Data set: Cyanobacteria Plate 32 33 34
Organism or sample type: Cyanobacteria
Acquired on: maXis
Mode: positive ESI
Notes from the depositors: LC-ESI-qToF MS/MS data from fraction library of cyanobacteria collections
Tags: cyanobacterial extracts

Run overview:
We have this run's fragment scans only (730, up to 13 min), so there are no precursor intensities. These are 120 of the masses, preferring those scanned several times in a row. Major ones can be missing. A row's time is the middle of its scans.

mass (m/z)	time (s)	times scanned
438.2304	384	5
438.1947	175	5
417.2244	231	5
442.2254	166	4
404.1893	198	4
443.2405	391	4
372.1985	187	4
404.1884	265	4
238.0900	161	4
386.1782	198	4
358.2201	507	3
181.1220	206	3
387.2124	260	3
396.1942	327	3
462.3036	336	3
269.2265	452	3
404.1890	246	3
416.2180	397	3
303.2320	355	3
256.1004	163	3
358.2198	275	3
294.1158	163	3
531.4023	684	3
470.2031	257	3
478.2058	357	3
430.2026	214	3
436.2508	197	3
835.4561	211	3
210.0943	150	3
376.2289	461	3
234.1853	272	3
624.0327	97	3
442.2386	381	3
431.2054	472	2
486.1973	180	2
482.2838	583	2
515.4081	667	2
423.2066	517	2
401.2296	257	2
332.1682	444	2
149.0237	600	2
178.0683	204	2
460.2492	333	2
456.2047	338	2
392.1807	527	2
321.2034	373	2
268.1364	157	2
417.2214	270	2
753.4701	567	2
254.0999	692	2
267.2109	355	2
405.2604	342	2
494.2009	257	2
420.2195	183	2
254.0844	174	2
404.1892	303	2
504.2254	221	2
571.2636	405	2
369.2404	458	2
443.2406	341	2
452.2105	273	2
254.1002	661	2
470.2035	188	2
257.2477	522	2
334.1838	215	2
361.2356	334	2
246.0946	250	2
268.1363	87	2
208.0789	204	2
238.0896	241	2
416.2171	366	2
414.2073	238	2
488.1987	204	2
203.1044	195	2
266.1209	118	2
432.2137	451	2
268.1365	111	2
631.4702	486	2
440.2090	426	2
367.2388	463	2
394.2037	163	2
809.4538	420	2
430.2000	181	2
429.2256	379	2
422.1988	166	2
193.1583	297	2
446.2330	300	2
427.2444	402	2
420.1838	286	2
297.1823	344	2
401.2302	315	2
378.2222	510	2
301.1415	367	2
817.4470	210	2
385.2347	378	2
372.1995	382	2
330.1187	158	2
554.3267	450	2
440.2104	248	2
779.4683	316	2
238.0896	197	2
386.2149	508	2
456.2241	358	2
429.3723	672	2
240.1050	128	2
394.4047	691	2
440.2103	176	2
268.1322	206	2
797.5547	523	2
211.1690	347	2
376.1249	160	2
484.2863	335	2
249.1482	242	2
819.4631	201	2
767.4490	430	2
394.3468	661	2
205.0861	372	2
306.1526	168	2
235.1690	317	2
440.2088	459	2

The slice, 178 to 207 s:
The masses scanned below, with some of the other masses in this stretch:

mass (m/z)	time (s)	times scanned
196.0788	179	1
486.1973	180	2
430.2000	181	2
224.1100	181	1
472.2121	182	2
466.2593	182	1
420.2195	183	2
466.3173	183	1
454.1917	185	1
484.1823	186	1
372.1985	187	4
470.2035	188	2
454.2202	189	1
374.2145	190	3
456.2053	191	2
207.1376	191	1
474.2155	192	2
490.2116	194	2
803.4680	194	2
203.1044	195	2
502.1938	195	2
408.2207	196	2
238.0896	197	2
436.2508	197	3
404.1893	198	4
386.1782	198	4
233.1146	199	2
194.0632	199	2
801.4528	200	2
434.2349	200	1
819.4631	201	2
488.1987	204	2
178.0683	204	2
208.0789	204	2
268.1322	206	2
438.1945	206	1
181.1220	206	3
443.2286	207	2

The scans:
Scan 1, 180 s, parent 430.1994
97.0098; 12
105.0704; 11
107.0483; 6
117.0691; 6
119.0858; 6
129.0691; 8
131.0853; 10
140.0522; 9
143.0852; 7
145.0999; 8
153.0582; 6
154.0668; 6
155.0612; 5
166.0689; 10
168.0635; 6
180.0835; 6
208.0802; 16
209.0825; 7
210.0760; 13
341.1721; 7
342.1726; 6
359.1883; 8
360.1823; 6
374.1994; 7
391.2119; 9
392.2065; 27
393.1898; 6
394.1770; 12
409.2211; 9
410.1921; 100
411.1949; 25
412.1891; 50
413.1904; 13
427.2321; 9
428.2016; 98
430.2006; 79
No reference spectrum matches. No confident formula. Mass differences fit H2O to 412.1891, HF to 410.1921, 2 H2O to 394.1770. Low-mass fragments fit 143.0852 C11H11+, 131.0853 C10H11+, 119.0858 C9H11+, 117.0691 C9H9+, 105.0704 C8H9+.

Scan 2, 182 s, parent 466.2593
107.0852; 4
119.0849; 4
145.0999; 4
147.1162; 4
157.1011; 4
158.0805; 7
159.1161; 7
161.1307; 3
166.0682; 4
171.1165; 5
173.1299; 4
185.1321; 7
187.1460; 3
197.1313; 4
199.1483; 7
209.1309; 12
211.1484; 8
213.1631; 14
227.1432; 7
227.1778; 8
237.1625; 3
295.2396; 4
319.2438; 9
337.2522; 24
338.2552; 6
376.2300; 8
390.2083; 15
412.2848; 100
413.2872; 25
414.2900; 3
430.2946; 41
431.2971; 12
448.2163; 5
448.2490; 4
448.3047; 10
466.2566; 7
Tentative composition C25H40NO5S+. The call may need more than this one scan. Much of the strong signal is not assigned to this ion.

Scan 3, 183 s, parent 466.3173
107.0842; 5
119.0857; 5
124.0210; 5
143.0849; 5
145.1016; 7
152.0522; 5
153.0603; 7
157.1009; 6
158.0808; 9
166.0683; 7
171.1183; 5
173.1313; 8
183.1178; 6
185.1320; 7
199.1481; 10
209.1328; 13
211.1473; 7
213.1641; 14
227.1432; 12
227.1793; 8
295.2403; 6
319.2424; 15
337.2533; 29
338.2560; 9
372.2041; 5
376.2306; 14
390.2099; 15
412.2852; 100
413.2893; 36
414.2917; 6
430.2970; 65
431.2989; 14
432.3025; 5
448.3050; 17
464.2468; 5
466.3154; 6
C26H43NO6, [M+H]+: glycocholic acid or an isomer (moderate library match). CC(CCC(=O)NCC(=O)O)C1CCC2C3C(O)CC4CC(O)CCC4(C)C3CC(O)C12C. Compound class: Steroids and steroid derivatives.
Peak assignments:
- 157.1009: C12H13+
- 158.0808: C7H12NO3+
- 173.1313: C13H17+
- 183.1178: C14H15+
- 185.1320: C14H17+
- 199.1481: C15H19+
- 209.1328: C16H17+
- 211.1473: C16H19+
- 213.1641: C16H21+
- 227.1432: C16H19O+
- 227.1793: C17H23+
- 319.2424: C24H31+
- 337.2533: C24H33O+
- 412.2852: C26H38NO3+ (loss of 3 H2O)
- 430.2970: C26H40NO4+ (loss of 2 H2O)
- 448.3050: C26H42NO5+ (loss of H2O)
- 466.3154: precursor

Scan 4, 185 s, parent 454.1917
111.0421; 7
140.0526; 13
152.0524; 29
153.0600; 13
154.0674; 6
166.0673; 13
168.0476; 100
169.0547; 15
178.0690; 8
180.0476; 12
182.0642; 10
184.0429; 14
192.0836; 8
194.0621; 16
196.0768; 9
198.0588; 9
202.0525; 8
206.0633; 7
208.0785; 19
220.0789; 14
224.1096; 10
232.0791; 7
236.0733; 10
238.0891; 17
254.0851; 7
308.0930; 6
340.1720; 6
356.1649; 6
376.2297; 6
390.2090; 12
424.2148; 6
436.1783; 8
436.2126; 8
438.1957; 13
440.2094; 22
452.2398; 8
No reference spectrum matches. Formula candidates: C22H32NO7S+ 0.14.

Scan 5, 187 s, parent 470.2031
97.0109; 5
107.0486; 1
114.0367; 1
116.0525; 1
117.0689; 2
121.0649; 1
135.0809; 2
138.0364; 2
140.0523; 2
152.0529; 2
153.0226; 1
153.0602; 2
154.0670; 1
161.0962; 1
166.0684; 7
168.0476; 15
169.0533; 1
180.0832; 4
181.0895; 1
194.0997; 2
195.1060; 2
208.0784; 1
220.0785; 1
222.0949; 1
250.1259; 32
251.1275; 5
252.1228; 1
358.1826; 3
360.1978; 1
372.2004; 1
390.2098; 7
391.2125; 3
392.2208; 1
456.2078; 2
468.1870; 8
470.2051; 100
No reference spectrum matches. Formula candidates: C19H36NO10S+ 0.18. Low-mass fragments fit 135.0809 C9H11O+.

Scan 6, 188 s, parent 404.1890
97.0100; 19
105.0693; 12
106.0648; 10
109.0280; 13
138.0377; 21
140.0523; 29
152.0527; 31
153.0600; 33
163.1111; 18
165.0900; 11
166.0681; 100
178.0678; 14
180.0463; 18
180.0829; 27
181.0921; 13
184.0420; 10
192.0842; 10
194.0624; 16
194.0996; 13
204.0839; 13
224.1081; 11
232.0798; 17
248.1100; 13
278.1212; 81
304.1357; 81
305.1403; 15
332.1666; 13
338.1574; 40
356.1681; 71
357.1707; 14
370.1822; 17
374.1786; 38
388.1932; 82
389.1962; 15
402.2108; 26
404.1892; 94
Tentative composition C22H30NO4S+. This scan alone may not settle the call. (p = 0.68).
Peak assignments:
- 97.0100: C5H5S+
- 105.0693: C8H9+
- 106.0648: C7H8N+
- 109.0280: C6H5O2+
- 138.0377: C7H8NS+
- 140.0523: C7H10NS+
- 163.1111: C11H15O+
- 165.0900: C10H13O2+
- 178.0678: C10H12NS+
- 180.0829: C10H14NS+
- 181.0921: C10H15NS+•
- 184.0420: C8H10NO2S+
- 192.0842: C11H14NS+
- 194.0624: C10H12NOS+
- 194.0996: C11H16NS+
- 204.0839: C12H14NS+
- 224.1081: C15H14NO+
- 232.0798: C13H14NOS+
- 248.1100: C14H18NOS+
- 278.1212: C15H20NO2S+
- 304.1357: C17H22NO2S+
- 338.1574: C21H24NOS+
- 356.1681: C21H26NO2S+ (loss of CH4O2)
- 374.1786: C21H28NO3S+ (loss of CH2O)
- 404.1892: precursor

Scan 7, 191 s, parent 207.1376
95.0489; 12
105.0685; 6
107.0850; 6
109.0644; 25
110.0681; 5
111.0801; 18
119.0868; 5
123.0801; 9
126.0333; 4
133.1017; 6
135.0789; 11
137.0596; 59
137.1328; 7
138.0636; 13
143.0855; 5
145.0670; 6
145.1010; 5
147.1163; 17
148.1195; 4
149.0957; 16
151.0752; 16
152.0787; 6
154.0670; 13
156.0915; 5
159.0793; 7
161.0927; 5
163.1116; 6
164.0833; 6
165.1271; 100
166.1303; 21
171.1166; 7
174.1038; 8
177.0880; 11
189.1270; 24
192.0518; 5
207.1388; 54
The ion is C13H19O2+. (p = 1.00).
Peak assignments:
- 95.0489: C6H7O+
- 107.0850: C8H11+
- 109.0644: C7H9O+ (loss of C6H10O)
- 111.0801: C7H11O+ (loss of C6H8O)
- 123.0801: C8H11O+ (loss of C5H8O)
- 133.1017: C10H13+ (loss of C3H6O2)
- 137.0596: C8H9O2+ (loss of C5H10)
- 137.1328: C10H17+ (loss of C3H2O2)
- 143.0855: C11H11+
- 145.1010: C11H13+ (loss of C2H6O2)
- 147.1163: C11H15+ (loss of C2H4O2)
- 149.0957: C10H13O+ (loss of C3H6O)
- 151.0752: C9H11O2+ (loss of C4H8)
- 159.0793: C11H11O+
- 163.1116: C11H15O+ (loss of C2H4O)
- 165.1271: C11H17O+ (loss of C2H2O)
- 171.1166: C13H15+ (loss of 2 H2O)
- 189.1270: C13H17O+ (loss of H2O)
- 207.1388: precursor
Structure candidates for C13H18O2 [M+H]+, most likely first:
- 4-Oxo-b-ionone, CC(=O)C=CC1=C(C)C(=O)CCC1(C)C: 11%
- 3,5,5-trimethyl-4-[(E)-3-oxobut-1-enyl]cyclohex-2-en-1-one, CC(=O)C=CC1C(C)=CC(=O)CC1(C)C: 6%
- something else: 83%

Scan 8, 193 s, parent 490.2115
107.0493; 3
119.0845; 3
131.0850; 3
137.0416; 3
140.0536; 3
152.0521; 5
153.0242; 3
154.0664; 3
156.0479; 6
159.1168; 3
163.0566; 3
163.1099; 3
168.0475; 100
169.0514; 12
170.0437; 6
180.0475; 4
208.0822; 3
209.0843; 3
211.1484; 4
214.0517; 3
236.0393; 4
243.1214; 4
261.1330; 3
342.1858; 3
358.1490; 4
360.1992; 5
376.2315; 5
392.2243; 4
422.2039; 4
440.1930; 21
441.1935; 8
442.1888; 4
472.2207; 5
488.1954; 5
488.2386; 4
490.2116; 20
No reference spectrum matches. Formula candidates: C22H36NO9S+ 0.17.

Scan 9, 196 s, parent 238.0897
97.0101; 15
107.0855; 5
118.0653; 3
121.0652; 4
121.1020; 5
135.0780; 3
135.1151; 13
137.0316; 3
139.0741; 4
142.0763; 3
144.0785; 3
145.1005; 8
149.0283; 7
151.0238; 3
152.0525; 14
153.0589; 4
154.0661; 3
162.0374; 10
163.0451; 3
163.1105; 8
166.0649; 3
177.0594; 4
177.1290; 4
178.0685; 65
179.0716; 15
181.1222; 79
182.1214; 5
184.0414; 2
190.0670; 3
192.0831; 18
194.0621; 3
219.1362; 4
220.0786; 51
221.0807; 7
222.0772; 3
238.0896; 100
The ion is C12H16NO2S+. (p = 1.00).
Peak assignments:
- 97.0101: C5H5S+
- 107.0855: C8H11+
- 121.0652: C8H9O+
- 121.1020: C9H13+
- 145.1005: C11H13+ (loss of CH3NO2S)
- 154.0661: C11H8N+
- 162.0374: C9H8NS+ (loss of C3H8O2)
- 178.0685: C10H12NS+ (loss of C2H4O2)
- 192.0831: C11H14NS+ (loss of CH2O2)
- 220.0786: C12H14NOS+ (loss of H2O)
- 238.0896: precursor

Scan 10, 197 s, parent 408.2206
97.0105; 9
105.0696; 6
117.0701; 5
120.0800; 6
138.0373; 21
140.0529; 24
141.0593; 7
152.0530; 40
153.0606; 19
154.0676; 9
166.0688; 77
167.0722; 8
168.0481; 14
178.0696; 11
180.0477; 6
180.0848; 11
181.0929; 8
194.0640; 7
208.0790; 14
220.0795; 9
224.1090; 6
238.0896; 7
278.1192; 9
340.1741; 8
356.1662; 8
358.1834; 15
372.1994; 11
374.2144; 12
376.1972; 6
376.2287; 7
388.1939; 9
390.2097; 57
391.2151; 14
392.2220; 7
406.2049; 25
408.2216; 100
Likely formula C22H33NO4S ([M+H]+, ion C22H34NO4S+). (p = 0.72).
Peak assignments:
- 97.0105: C5H5S+
- 105.0696: C8H9+
- 117.0701: C9H9+
- 120.0800: C8H10N+
- 138.0373: C7H8NS+
- 140.0529: C7H10NS+
- 154.0676: C8H12NS+
- 178.0696: C10H12NS+
- 180.0477: C9H10NOS+
- 180.0848: C10H14NS+
- 181.0929: C10H15NS+•
- 194.0640: C10H12NOS+
- 208.0790: C11H14NOS+
- 220.0795: C12H14NOS+
- 224.1090: C12H18NOS+
- 238.0896: C12H16NO2S+
- 278.1192: C15H20NO2S+
- 340.1741: C21H26NOS+
- 356.1662: C21H26NO2S+
- 358.1834: C21H28NO2S+
- 372.1994: C22H30NO2S+ (loss of 2 H2O)
- 390.2097: C22H32NO3S+ (loss of H2O)
- 408.2216: precursor

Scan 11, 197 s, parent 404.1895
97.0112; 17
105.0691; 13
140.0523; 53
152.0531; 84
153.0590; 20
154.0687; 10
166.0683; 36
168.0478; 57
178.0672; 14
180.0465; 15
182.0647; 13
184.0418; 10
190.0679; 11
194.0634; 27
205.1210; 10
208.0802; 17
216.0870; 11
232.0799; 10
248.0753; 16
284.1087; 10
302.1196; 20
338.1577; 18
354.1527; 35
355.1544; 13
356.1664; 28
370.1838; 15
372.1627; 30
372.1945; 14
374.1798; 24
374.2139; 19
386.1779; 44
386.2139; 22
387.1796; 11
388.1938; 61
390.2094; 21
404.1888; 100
Tentative composition C22H30NO4S+. (p = 0.75).
Peak assignments:
- 97.0112: C5H5S+
- 105.0691: C8H9+
- 140.0523: C7H10NS+
- 154.0687: C8H12NS+
- 178.0672: C10H12NS+
- 180.0465: C9H10NOS+
- 184.0418: C8H10NO2S+
- 190.0679: C11H12NS+
- 194.0634: C10H12NOS+
- 205.1210: C13H17O2+
- 208.0802: C11H14NOS+
- 232.0799: C13H14NOS+
- 248.0753: C13H14NO2S+
- 284.1087: C17H18NOS+
- 302.1196: C17H20NO2S+
- 338.1577: C21H24NOS+
- 354.1527: C21H24NO2S+
- 356.1664: C21H26NO2S+ (loss of CH4O2)
- 372.1627: C21H26NO3S+ (loss of CH4O)
- 374.1798: C21H28NO3S+ (loss of CH2O)
- 386.1779: C22H28NO3S+ (loss of H2O)
- 404.1888: precursor

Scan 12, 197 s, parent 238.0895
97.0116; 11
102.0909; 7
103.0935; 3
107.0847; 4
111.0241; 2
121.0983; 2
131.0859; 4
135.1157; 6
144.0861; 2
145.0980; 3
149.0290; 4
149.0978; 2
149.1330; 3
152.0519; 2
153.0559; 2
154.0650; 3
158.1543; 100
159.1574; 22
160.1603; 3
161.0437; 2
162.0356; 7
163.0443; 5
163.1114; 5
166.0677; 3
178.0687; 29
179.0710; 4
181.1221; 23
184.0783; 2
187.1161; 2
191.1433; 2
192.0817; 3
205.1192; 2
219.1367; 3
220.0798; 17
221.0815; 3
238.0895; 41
The ion is C12H16NO2S+. This scan alone may not settle the call. Much of the strong signal is not assigned to this ion.

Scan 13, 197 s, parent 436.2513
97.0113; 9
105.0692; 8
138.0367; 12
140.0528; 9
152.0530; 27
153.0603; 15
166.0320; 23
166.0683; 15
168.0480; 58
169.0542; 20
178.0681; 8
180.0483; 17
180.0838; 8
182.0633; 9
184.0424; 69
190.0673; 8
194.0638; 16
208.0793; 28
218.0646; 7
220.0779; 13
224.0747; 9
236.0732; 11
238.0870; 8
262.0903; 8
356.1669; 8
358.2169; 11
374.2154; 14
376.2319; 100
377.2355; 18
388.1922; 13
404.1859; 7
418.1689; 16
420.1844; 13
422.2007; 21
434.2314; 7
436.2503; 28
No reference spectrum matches. Formula candidates: C24H38NO4S+ 0.78. Top candidate: [M+H]+ of C24H37NO4S. Under C24H38NO4S+: fragments: 388.1922 C22H30NO3S+, 376.2319 C22H34NO2S+, 374.2154 C22H32NO2S+, 356.1669 C21H26NO2S+, 262.0903 C14H16NO2S+, 238.0870 C15H12NO2+, 236.0732 C12H14NO2S+, 224.0747 C11H14NO2S+, 220.0779 C12H14NOS+, 218.0646 C12H12NOS+, 208.0793 C11H14NOS+, 194.0638 C10H12NOS+, 190.0673 C11H12NS+, 184.0424 C8H10NO2S+, 182.0633 C9H12NOS+, 180.0838 C10H14NS+, 180.0483 C9H10NOS+, 178.0681 C10H12NS+, 166.0320 C8H8NOS+, 140.0528 C7H10NS+, 138.0367 C7H8NS+, 105.0692 C8H9+, 97.0113 C5H5S+.

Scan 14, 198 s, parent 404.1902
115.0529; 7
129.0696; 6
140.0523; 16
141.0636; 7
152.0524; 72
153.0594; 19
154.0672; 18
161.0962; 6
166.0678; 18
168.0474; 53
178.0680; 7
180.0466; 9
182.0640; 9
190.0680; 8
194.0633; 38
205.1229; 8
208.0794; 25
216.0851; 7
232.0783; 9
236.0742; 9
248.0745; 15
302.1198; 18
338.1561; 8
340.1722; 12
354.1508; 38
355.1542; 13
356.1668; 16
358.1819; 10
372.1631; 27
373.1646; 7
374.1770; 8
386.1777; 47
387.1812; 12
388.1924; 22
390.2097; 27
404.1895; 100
Tentative composition C22H30NO4S+. (p = 0.75).
Peak assignments:
- 129.0696: C10H9+
- 140.0523: C7H10NS+
- 161.0962: C11H13O+
- 178.0680: C10H12NS+
- 180.0466: C9H10NOS+
- 182.0640: C9H12NOS+
- 190.0680: C11H12NS+
- 194.0633: C10H12NOS+
- 205.1229: C13H17O2+
- 208.0794: C11H14NOS+
- 216.0851: C13H14NS+
- 232.0783: C13H14NOS+
- 236.0742: C12H14NO2S+
- 248.0745: C13H14NO2S+
- 302.1198: C17H20NO2S+
- 338.1561: C21H24NOS+
- 340.1722: C21H26NOS+ (loss of CH2O2 + H2O)
- 354.1508: C21H24NO2S+
- 356.1668: C21H26NO2S+ (loss of CH4O2)
- 358.1819: C21H28NO2S+ (loss of CH2O2)
- 372.1631: C21H26NO3S+ (loss of CH4O)
- 374.1770: C21H28NO3S+ (loss of CH2O)
- 386.1777: C22H28NO3S+ (loss of H2O)
- 404.1895: precursor

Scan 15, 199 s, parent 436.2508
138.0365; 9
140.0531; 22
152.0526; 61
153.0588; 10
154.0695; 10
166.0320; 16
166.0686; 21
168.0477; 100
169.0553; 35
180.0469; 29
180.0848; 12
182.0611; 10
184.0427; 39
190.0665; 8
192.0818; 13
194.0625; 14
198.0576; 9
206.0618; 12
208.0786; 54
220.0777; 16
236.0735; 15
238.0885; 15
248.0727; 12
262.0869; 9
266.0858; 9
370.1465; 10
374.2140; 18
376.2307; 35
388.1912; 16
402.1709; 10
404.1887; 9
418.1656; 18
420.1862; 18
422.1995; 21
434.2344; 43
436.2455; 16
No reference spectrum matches. Formula candidates: C24H38NO4S+ 0.39. Mass differences fit C2H4O2 to 376.2307.

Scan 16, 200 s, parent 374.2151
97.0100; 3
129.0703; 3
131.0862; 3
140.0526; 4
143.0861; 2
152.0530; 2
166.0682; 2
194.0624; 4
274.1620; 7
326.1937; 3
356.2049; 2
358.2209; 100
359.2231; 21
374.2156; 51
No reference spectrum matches. Formula candidates: C22H32NO2S+ 0.72. Top candidate: [M+H]+ of C22H31NO2S.

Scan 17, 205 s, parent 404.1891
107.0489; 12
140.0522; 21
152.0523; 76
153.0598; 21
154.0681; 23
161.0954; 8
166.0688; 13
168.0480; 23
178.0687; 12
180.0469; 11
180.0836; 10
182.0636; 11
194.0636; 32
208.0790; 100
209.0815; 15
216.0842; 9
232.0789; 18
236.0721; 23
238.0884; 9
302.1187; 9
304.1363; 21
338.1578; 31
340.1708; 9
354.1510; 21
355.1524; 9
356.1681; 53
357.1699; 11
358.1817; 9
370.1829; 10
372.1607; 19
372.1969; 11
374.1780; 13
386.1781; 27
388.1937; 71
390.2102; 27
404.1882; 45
Tentative composition C22H30NO4S+. (p = 0.75).
Peak assignments:
- 107.0489: C7H7O+
- 140.0522: C7H10NS+
- 154.0681: C8H12NS+
- 161.0954: C11H13O+
- 178.0687: C10H12NS+
- 180.0469: C9H10NOS+
- 180.0836: C10H14NS+
- 182.0636: C9H12NOS+
- 194.0636: C10H12NOS+
- 208.0790: C11H14NOS+
- 216.0842: C13H14NS+
- 232.0789: C13H14NOS+
- 238.0884: C12H16NO2S+
- 302.1187: C17H20NO2S+
- 304.1363: C17H22NO2S+
- 338.1578: C21H24NOS+
- 340.1708: C21H26NOS+ (loss of CH2O2 + H2O)
- 354.1510: C21H24NO2S+
- 356.1681: C21H26NO2S+ (loss of CH4O2)
- 358.1817: C21H28NO2S+ (loss of CH2O2)
- 372.1607: C21H26NO3S+ (loss of CH4O)
- 374.1780: C21H28NO3S+ (loss of CH2O)
- 386.1781: C22H28NO3S+ (loss of H2O)
- 404.1882: precursor

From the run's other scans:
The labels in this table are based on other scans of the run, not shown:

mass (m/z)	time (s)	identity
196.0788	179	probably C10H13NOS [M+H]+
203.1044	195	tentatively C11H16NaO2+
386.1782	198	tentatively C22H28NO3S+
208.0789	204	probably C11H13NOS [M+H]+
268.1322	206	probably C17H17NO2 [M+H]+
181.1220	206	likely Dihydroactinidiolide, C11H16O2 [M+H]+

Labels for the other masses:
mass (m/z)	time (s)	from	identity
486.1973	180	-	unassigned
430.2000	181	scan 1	unassigned
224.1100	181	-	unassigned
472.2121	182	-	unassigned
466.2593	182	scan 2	tentatively C25H40NO5S+ (the spectrum may be mixed)
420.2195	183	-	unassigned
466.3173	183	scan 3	tentatively glycocholic acid or an isomer, C26H43NO6 [M+H]+
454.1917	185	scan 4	unassigned
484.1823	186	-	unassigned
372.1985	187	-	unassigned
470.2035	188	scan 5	unassigned
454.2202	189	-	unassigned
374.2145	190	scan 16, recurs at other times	unassigned (perhaps background, or a peak's tail)
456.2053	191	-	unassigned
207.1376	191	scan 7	C13H19O2+
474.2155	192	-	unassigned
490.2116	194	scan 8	unassigned
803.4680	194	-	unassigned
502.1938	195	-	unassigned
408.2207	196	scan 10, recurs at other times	probably C22H33NO4S [M+H]+ (perhaps background, or a peak's tail)
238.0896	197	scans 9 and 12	C12H16NO2S+
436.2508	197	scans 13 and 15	unassigned
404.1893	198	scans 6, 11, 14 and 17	tentatively C22H30NO4S+
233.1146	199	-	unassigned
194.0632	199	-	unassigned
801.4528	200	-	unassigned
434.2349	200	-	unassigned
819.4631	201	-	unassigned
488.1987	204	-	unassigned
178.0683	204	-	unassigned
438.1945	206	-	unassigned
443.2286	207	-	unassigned